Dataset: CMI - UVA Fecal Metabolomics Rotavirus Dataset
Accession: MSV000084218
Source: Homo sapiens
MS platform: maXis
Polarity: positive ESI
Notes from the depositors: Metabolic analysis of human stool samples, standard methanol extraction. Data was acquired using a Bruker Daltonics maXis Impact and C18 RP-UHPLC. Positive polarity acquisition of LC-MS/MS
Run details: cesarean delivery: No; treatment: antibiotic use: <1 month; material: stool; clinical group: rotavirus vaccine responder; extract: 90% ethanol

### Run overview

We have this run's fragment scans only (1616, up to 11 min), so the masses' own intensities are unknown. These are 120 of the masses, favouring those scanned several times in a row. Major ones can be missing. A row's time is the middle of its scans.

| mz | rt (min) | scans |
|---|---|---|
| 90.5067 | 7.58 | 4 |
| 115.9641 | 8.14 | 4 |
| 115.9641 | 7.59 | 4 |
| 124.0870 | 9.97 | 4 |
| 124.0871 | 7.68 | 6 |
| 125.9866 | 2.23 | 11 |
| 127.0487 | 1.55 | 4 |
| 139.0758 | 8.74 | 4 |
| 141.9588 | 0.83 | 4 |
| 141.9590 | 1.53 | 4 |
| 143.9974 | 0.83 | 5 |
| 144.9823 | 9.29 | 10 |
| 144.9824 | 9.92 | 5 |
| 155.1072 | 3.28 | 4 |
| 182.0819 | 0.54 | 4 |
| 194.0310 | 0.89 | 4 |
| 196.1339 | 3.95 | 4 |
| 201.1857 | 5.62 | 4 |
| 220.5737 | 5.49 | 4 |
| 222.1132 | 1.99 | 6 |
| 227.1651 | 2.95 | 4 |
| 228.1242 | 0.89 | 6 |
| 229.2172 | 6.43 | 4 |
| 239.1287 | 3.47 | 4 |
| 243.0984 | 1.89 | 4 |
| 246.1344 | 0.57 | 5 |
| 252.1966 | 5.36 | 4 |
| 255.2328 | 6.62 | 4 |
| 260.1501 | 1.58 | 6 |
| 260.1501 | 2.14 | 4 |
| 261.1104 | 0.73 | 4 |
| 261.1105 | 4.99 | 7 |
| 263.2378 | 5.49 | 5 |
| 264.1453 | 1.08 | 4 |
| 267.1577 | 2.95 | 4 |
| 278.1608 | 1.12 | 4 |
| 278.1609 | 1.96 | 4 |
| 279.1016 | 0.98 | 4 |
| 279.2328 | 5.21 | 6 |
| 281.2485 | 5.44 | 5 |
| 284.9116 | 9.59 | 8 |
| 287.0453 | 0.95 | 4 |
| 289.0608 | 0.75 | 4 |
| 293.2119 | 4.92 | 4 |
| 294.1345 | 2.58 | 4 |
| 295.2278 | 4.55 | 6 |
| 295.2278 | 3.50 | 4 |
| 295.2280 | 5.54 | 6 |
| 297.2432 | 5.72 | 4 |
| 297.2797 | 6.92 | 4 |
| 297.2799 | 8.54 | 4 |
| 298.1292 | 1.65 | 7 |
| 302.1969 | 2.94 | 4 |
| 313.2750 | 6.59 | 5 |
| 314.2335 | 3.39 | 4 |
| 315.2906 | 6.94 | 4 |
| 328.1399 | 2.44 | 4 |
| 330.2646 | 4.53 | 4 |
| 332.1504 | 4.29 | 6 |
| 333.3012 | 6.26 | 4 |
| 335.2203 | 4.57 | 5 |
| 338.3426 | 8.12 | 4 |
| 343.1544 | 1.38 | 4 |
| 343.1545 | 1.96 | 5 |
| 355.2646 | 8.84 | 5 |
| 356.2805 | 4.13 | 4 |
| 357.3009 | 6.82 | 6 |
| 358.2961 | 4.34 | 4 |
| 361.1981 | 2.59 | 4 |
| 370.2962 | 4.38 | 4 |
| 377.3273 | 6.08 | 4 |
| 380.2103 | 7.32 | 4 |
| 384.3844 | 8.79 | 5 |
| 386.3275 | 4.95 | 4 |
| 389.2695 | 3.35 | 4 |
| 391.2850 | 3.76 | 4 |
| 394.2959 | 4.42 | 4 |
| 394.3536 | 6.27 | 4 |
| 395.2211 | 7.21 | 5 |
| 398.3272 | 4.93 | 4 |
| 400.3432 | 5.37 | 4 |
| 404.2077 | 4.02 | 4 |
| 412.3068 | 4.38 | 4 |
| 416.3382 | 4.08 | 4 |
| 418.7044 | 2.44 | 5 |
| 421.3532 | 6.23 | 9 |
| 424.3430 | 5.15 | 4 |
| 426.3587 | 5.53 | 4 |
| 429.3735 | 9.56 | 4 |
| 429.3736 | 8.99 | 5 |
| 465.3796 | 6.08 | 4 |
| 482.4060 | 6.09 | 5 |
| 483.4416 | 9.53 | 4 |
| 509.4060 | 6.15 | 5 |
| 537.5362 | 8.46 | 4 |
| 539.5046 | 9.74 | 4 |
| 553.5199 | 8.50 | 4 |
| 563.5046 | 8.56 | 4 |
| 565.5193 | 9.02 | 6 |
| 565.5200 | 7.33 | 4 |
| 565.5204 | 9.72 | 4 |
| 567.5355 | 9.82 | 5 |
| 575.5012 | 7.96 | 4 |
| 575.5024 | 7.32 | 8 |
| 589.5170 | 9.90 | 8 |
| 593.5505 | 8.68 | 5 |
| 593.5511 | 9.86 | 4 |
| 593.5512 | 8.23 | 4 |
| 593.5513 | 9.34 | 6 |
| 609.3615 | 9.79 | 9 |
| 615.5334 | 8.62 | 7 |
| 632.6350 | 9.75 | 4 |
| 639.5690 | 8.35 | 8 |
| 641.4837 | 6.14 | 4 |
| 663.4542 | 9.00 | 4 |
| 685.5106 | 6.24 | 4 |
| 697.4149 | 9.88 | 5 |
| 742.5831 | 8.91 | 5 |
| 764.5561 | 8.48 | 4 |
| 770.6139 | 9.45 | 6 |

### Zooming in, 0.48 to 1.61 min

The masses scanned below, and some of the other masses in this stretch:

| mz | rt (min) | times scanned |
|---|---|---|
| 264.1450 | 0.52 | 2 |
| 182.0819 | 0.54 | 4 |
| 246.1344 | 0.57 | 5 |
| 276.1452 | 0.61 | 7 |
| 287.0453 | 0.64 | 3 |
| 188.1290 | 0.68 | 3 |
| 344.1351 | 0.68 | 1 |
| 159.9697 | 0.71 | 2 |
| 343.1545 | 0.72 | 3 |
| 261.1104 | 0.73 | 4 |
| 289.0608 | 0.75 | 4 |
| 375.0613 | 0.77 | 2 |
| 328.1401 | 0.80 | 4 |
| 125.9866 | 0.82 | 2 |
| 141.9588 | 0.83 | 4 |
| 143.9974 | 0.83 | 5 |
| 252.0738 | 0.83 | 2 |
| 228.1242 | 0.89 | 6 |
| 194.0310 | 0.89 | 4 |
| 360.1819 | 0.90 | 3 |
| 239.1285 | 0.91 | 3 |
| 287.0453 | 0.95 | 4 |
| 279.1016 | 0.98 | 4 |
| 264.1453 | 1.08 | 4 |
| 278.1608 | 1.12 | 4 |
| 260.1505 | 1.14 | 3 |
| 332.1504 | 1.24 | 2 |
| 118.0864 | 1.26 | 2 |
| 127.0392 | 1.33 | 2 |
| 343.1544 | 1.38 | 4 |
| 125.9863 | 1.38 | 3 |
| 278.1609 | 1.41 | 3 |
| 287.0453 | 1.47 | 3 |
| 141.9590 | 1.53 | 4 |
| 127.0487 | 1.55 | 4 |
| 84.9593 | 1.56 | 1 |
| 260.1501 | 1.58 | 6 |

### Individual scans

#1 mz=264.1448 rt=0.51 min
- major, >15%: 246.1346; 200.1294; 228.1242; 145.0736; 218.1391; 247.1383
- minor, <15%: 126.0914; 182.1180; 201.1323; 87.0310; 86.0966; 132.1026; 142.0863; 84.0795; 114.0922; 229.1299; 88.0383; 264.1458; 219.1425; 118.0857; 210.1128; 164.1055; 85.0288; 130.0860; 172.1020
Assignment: Ion C11H22NO6+, likely [M+H]+ of C11H21NO6; structure open. Estimated probability 0.96. Likely class: Carboxylic acids and derivatives.
Possible structures for C11H21NO6 [M+H]+ (probability):
  CC(C)CC(NCC(=O)C(O)C(O)CO)C(=O)O, p=0.19
  CC(C)CC(NCC1(O)OCC(O)C1O)C(=O)O (in silico), p=0.06
  something else, p=0.75
Assigned peaks:
  m/z 86.0966 C5H12N+
  m/z 114.0922 C6H12NO+
  m/z 126.0914 C7H12NO+
  m/z 132.1026 C6H14NO2+
  m/z 142.0863 C7H12NO2+
  m/z 182.1180 C10H16NO2+
  m/z 200.1294 C10H18NO3+ loss of CH2O2 + H2O
  m/z 218.1391 C10H20NO4+ loss of CH2O2
  m/z 228.1242 C11H18NO4+ loss of 2 H2O
  m/z 246.1346 C11H20NO5+ loss of H2O
  m/z 264.1458 C11H22NO6+ precursor

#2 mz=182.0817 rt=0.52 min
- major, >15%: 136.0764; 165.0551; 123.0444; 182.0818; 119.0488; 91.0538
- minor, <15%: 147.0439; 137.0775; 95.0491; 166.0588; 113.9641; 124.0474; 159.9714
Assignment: [M+H]+ of Tyrosine (C9H11NO3); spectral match. NC(Cc1ccc(O)cc1)C(=O)O. Compound class: Organic acids and derivatives / Carboxylic acids and derivatives.
Assigned peaks:
  m/z 91.0538 C7H7+ loss of C2H5NO3
  m/z 95.0491 C6H7O+ loss of C3H5NO2
  m/z 119.0488 C8H7O+ loss of CH5NO2
  m/z 123.0444 C7H7O2+ loss of C2H5NO
  m/z 136.0764 C8H10NO+ loss of CH2O2
  m/z 147.0439 C9H7O2+ loss of H2O + NH3
  m/z 165.0551 C9H9O3+ loss of NH3
  m/z 182.0818 C9H12NO3+ precursor

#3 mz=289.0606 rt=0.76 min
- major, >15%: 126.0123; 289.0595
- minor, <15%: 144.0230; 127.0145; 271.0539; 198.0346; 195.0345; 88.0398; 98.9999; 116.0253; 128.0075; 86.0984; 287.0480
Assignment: Candidate ion formulas, none certain: C9H13N4O5S+, score 0.51. If right, neutral C9H12N4O5S, [M+H]+. If C9H13N4O5S+: assigned ions: 195.0345 C7H7N4OS+, 144.0230 C4H6N3OS+, 126.0123 C4H4N3S+, 88.0398 C3H6NO2+.

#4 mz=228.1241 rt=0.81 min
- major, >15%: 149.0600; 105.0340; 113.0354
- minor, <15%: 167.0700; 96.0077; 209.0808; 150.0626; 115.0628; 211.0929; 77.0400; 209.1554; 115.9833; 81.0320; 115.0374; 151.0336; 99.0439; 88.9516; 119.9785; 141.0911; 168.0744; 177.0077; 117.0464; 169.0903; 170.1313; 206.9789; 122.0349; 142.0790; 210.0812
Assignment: Tentative composition C11H18NO4+. Estimated probability 0.77.
Possible structures for C11H14O4 [M+NH4]+ (probability):
  2-(2-Hydroxyethoxy)ethyl benzoate, O=C(OCCOCCO)c1ccccc1, p=0.16
  something else, p=0.84
Assigned peaks:
  m/z 96.0077 C4H2NO2+
  m/z 99.0439 C5H7O2+
  m/z 105.0340 C7H5O+
  m/z 141.0911 C8H13O2+ loss of C3H5NO2
  m/z 149.0600 C9H9O2+
  m/z 167.0700 C9H11O3+ loss of C2H7NO

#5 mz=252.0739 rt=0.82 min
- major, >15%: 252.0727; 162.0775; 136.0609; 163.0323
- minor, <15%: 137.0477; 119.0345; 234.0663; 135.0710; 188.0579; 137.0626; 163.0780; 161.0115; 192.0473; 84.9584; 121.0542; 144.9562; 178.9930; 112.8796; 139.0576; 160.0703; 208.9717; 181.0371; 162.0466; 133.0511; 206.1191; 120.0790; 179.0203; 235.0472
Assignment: Ion C9H10N5O4+, likely [M+H]+ of C9H9N5O4; structure open.

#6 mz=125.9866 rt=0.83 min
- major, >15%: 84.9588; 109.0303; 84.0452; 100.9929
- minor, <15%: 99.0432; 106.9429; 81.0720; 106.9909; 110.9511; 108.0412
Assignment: Likely inorganic or metal-containing ion. Estimated probability 0.80.

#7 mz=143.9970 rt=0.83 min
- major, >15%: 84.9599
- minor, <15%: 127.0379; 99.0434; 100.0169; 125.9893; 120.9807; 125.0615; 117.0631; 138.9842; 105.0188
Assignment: Likely inorganic or metal-containing ion. This scan alone may not settle the call. Estimated probability 0.75.

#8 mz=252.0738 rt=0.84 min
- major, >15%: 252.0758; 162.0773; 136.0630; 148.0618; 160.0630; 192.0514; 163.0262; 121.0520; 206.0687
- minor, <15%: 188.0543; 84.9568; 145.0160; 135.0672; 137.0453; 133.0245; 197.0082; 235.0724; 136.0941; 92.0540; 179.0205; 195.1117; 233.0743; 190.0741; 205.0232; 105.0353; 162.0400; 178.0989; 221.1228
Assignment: Mass differences fit CH2O2 to 206.0687, C2H4O2 to 192.0514. Candidate ion formulas, none certain: C9H10N5O4+, score 0.86. If right, neutral C9H9N5O4, [M+H]+. If C9H10N5O4+: assigned product ions: 192.0514 C7H6N5O2+, 162.0773 C7H8N5+, 160.0630 C7H6N5+, 148.0618 C6H6N5+, 137.0453 C5H5N4O+, 135.0672 C6H7N4+, 133.0245 C3H5N2O4+.

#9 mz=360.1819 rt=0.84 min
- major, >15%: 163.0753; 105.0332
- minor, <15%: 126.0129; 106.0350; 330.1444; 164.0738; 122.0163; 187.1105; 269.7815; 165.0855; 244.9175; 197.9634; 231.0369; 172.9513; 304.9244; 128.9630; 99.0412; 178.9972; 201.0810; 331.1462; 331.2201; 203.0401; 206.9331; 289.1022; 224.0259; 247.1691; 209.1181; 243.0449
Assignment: Tentative composition C20H26NO5+. Estimated probability 0.90.
Assigned peaks:
  m/z 105.0332 C7H5O+
  m/z 163.0753 C10H11O2+

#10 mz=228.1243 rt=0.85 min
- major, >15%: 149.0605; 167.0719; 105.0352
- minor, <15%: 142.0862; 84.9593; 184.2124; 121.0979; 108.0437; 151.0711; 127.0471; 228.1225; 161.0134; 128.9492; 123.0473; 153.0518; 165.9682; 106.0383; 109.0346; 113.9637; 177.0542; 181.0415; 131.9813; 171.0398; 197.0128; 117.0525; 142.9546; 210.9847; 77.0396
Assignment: Ion formula C11H18NO4+; adduct and structure open. This scan alone may not settle the call. Estimated probability 0.94.
Assigned peaks:
  m/z 77.0396 C6H5+
  m/z 108.0437 C6H6NO+
  m/z 142.0862 C7H12NO2+ loss of C4H6O2
  m/z 149.0605 C9H9O2+
  m/z 228.1225 C11H18NO4+ precursor

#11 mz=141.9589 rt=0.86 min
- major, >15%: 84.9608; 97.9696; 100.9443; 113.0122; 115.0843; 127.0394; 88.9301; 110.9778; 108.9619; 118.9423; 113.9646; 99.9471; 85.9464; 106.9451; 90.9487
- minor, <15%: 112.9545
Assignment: Likely inorganic or metal-containing ion. Estimated probability 0.65.

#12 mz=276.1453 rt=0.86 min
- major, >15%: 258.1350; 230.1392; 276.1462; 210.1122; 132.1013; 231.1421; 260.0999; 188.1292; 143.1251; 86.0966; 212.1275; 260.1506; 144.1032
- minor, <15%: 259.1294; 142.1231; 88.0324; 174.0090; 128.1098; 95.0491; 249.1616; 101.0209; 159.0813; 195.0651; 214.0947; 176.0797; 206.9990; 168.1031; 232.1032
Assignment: Tentative composition C12H22NO6+. Estimated probability 0.89. Likely class: Carboxylic acids and derivatives.
Assigned peaks:
  m/z 86.0966 C5H12N+
  m/z 95.0491 C6H7O+
  m/z 132.1013 C6H14NO2+
  m/z 142.1231 C8H16NO+
  m/z 159.0813 C11H11O+
  m/z 168.1031 C9H14NO2+
  m/z 188.1292 C9H18NO3+ loss of C3H4O3
  m/z 195.0651 C10H11O4+
  m/z 210.1122 C11H16NO3+
  m/z 212.1275 C11H18NO3+ loss of CH2O2 + H2O
  m/z 230.1392 C11H20NO4+ loss of CH2O2
  m/z 258.1350 C12H20NO5+ loss of H2O
  m/z 276.1462 C12H22NO6+ precursor

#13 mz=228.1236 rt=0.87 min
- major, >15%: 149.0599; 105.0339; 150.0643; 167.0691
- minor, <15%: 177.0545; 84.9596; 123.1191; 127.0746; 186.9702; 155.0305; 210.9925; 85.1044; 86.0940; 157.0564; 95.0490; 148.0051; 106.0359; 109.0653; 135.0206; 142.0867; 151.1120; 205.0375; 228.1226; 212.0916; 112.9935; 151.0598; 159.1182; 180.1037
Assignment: Ion formula C11H18NO4+; adduct and structure open. Estimated probability 0.96.
Assigned peaks:
  m/z 95.0490 C6H7O+
  m/z 105.0339 C7H5O+
  m/z 109.0653 C7H9O+
  m/z 127.0746 C7H11O2+
  m/z 142.0867 C7H12NO2+ loss of C4H6O2
  m/z 149.0599 C9H9O2+
  m/z 151.1120 C10H15O+ loss of CH3NO3
  m/z 212.0916 C10H14NO4+ loss of CH4
  m/z 228.1226 C11H18NO4+ precursor

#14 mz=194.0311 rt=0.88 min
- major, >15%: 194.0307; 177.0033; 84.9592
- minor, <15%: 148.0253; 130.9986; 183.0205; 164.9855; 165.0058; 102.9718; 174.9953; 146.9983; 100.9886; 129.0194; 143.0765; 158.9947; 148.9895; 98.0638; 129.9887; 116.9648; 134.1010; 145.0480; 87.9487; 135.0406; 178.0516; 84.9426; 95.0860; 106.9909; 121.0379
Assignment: Tentative composition C6H12NO2S2+.

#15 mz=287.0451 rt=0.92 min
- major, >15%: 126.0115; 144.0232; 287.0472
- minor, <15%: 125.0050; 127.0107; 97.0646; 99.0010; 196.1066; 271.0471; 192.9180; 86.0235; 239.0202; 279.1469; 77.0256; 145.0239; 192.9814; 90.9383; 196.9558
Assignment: Tentative composition C9H11N4O5S+. Estimated probability 0.55.
Assigned peaks:
  m/z 97.0646 C6H9O+
  m/z 125.0050 C6H5OS+
  m/z 126.0115 C4H4N3S+
  m/z 144.0232 C4H6N3OS+
  m/z 287.0472 C9H11N4O5S+ precursor

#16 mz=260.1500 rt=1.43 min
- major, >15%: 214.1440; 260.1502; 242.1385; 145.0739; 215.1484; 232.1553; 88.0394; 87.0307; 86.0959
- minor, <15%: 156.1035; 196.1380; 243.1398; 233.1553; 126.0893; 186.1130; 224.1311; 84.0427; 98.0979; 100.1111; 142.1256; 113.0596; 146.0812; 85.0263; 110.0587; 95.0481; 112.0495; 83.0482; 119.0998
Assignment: Ion formula C12H22NO5+; adduct and structure open. Estimated probability 1.00.
Assigned peaks:
  m/z 86.0959 C5H12N+
  m/z 88.0394 C3H6NO2+
  m/z 113.0596 C6H9O2+
  m/z 146.0812 C6H12NO3+
  m/z 186.1130 C9H16NO3+ loss of C3H6O2
  m/z 214.1440 C11H20NO3+ loss of CH2O2
  m/z 232.1553 C11H22NO4+ loss of CO
  m/z 242.1385 C12H20NO4+ loss of H2O
  m/z 260.1502 C12H22NO5+ precursor

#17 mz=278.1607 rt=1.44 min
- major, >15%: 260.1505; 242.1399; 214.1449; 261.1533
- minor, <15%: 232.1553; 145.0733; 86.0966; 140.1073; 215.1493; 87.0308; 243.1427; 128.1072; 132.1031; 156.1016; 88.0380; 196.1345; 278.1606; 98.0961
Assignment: Ion C12H24NO6+, likely [M+H]+ of C12H23NO6; structure open. Estimated probability 0.99.
Assigned peaks:
  m/z 86.0966 C5H12N+
  m/z 140.1073 C8H14NO+
  m/z 214.1449 C11H20NO3+ loss of CH2O2 + H2O
  m/z 232.1553 C11H22NO4+ loss of CH2O2
  m/z 242.1399 C12H20NO4+ loss of 2 H2O
  m/z 260.1505 C12H22NO5+ loss of H2O
  m/z 278.1606 C12H24NO6+ precursor

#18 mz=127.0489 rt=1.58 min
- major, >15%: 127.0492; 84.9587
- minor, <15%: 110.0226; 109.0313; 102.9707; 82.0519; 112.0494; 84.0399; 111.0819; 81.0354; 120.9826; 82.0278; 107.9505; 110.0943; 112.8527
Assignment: Mass differences fit NH3 to 110.0226, CH3NO to 82.0278.

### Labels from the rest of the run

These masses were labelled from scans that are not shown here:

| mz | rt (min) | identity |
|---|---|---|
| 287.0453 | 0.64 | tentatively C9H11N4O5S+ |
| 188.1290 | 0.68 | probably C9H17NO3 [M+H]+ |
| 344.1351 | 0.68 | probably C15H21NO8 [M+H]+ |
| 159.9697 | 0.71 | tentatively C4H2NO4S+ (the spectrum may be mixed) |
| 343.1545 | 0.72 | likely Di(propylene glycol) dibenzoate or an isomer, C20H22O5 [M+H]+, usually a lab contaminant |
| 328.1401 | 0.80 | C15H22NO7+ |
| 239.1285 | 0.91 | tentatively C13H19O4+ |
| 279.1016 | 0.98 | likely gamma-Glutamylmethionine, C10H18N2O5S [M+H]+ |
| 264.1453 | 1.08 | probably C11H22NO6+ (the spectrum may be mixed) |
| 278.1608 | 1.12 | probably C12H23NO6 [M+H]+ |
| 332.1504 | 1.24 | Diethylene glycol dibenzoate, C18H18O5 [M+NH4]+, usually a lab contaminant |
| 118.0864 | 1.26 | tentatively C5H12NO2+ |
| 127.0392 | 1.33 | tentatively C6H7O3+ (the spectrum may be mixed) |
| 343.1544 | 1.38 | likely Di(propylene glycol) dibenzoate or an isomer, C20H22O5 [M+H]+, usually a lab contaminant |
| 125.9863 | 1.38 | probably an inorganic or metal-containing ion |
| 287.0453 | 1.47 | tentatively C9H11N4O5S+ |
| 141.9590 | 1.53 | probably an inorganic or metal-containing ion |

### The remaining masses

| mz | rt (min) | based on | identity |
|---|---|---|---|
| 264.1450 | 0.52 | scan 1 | probably C11H21NO6 [M+H]+ |
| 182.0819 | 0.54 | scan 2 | putatively Tyrosine, C9H11NO3 [M+H]+ |
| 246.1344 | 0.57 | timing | probably [M+H-H2O]+ of the molecule that gives 264.1450 (C11H21NO6) |
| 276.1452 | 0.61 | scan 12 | tentatively C12H22NO6+ |
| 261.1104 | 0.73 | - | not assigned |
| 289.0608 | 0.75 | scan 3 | not assigned |
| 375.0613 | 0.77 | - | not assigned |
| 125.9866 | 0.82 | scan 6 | probably an inorganic or metal-containing ion |
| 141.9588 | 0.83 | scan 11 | probably an inorganic or metal-containing ion |
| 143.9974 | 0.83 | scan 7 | probably an inorganic or metal-containing ion |
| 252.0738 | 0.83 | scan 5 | probably C9H9N5O4 [M+H]+ |
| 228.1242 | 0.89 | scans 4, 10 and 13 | tentatively C11H18NO4+ |
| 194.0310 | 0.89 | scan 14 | tentatively C6H12NO2S2+ |
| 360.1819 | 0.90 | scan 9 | tentatively C20H26NO5+ |
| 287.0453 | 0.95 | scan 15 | tentatively C9H11N4O5S+ |
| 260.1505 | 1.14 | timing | probably [M+H-H2O]+ of the molecule that gives 278.1608 (C12H23NO6) |
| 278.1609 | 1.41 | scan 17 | probably C12H23NO6 [M+H]+ |
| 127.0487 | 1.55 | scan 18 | not assigned |
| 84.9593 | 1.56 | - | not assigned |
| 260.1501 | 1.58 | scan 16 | C12H22NO5+ |

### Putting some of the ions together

- At 0.52 min, 2 masses probably come from one molecule, C11H21NO6: 264.1450 [M+H]+ and 246.1344 [M+H-H2O]+.
- At 1.12 min, 2 masses probably come from one molecule, C12H23NO6: 278.1608 [M+H]+ and 260.1505 [M+H-H2O]+.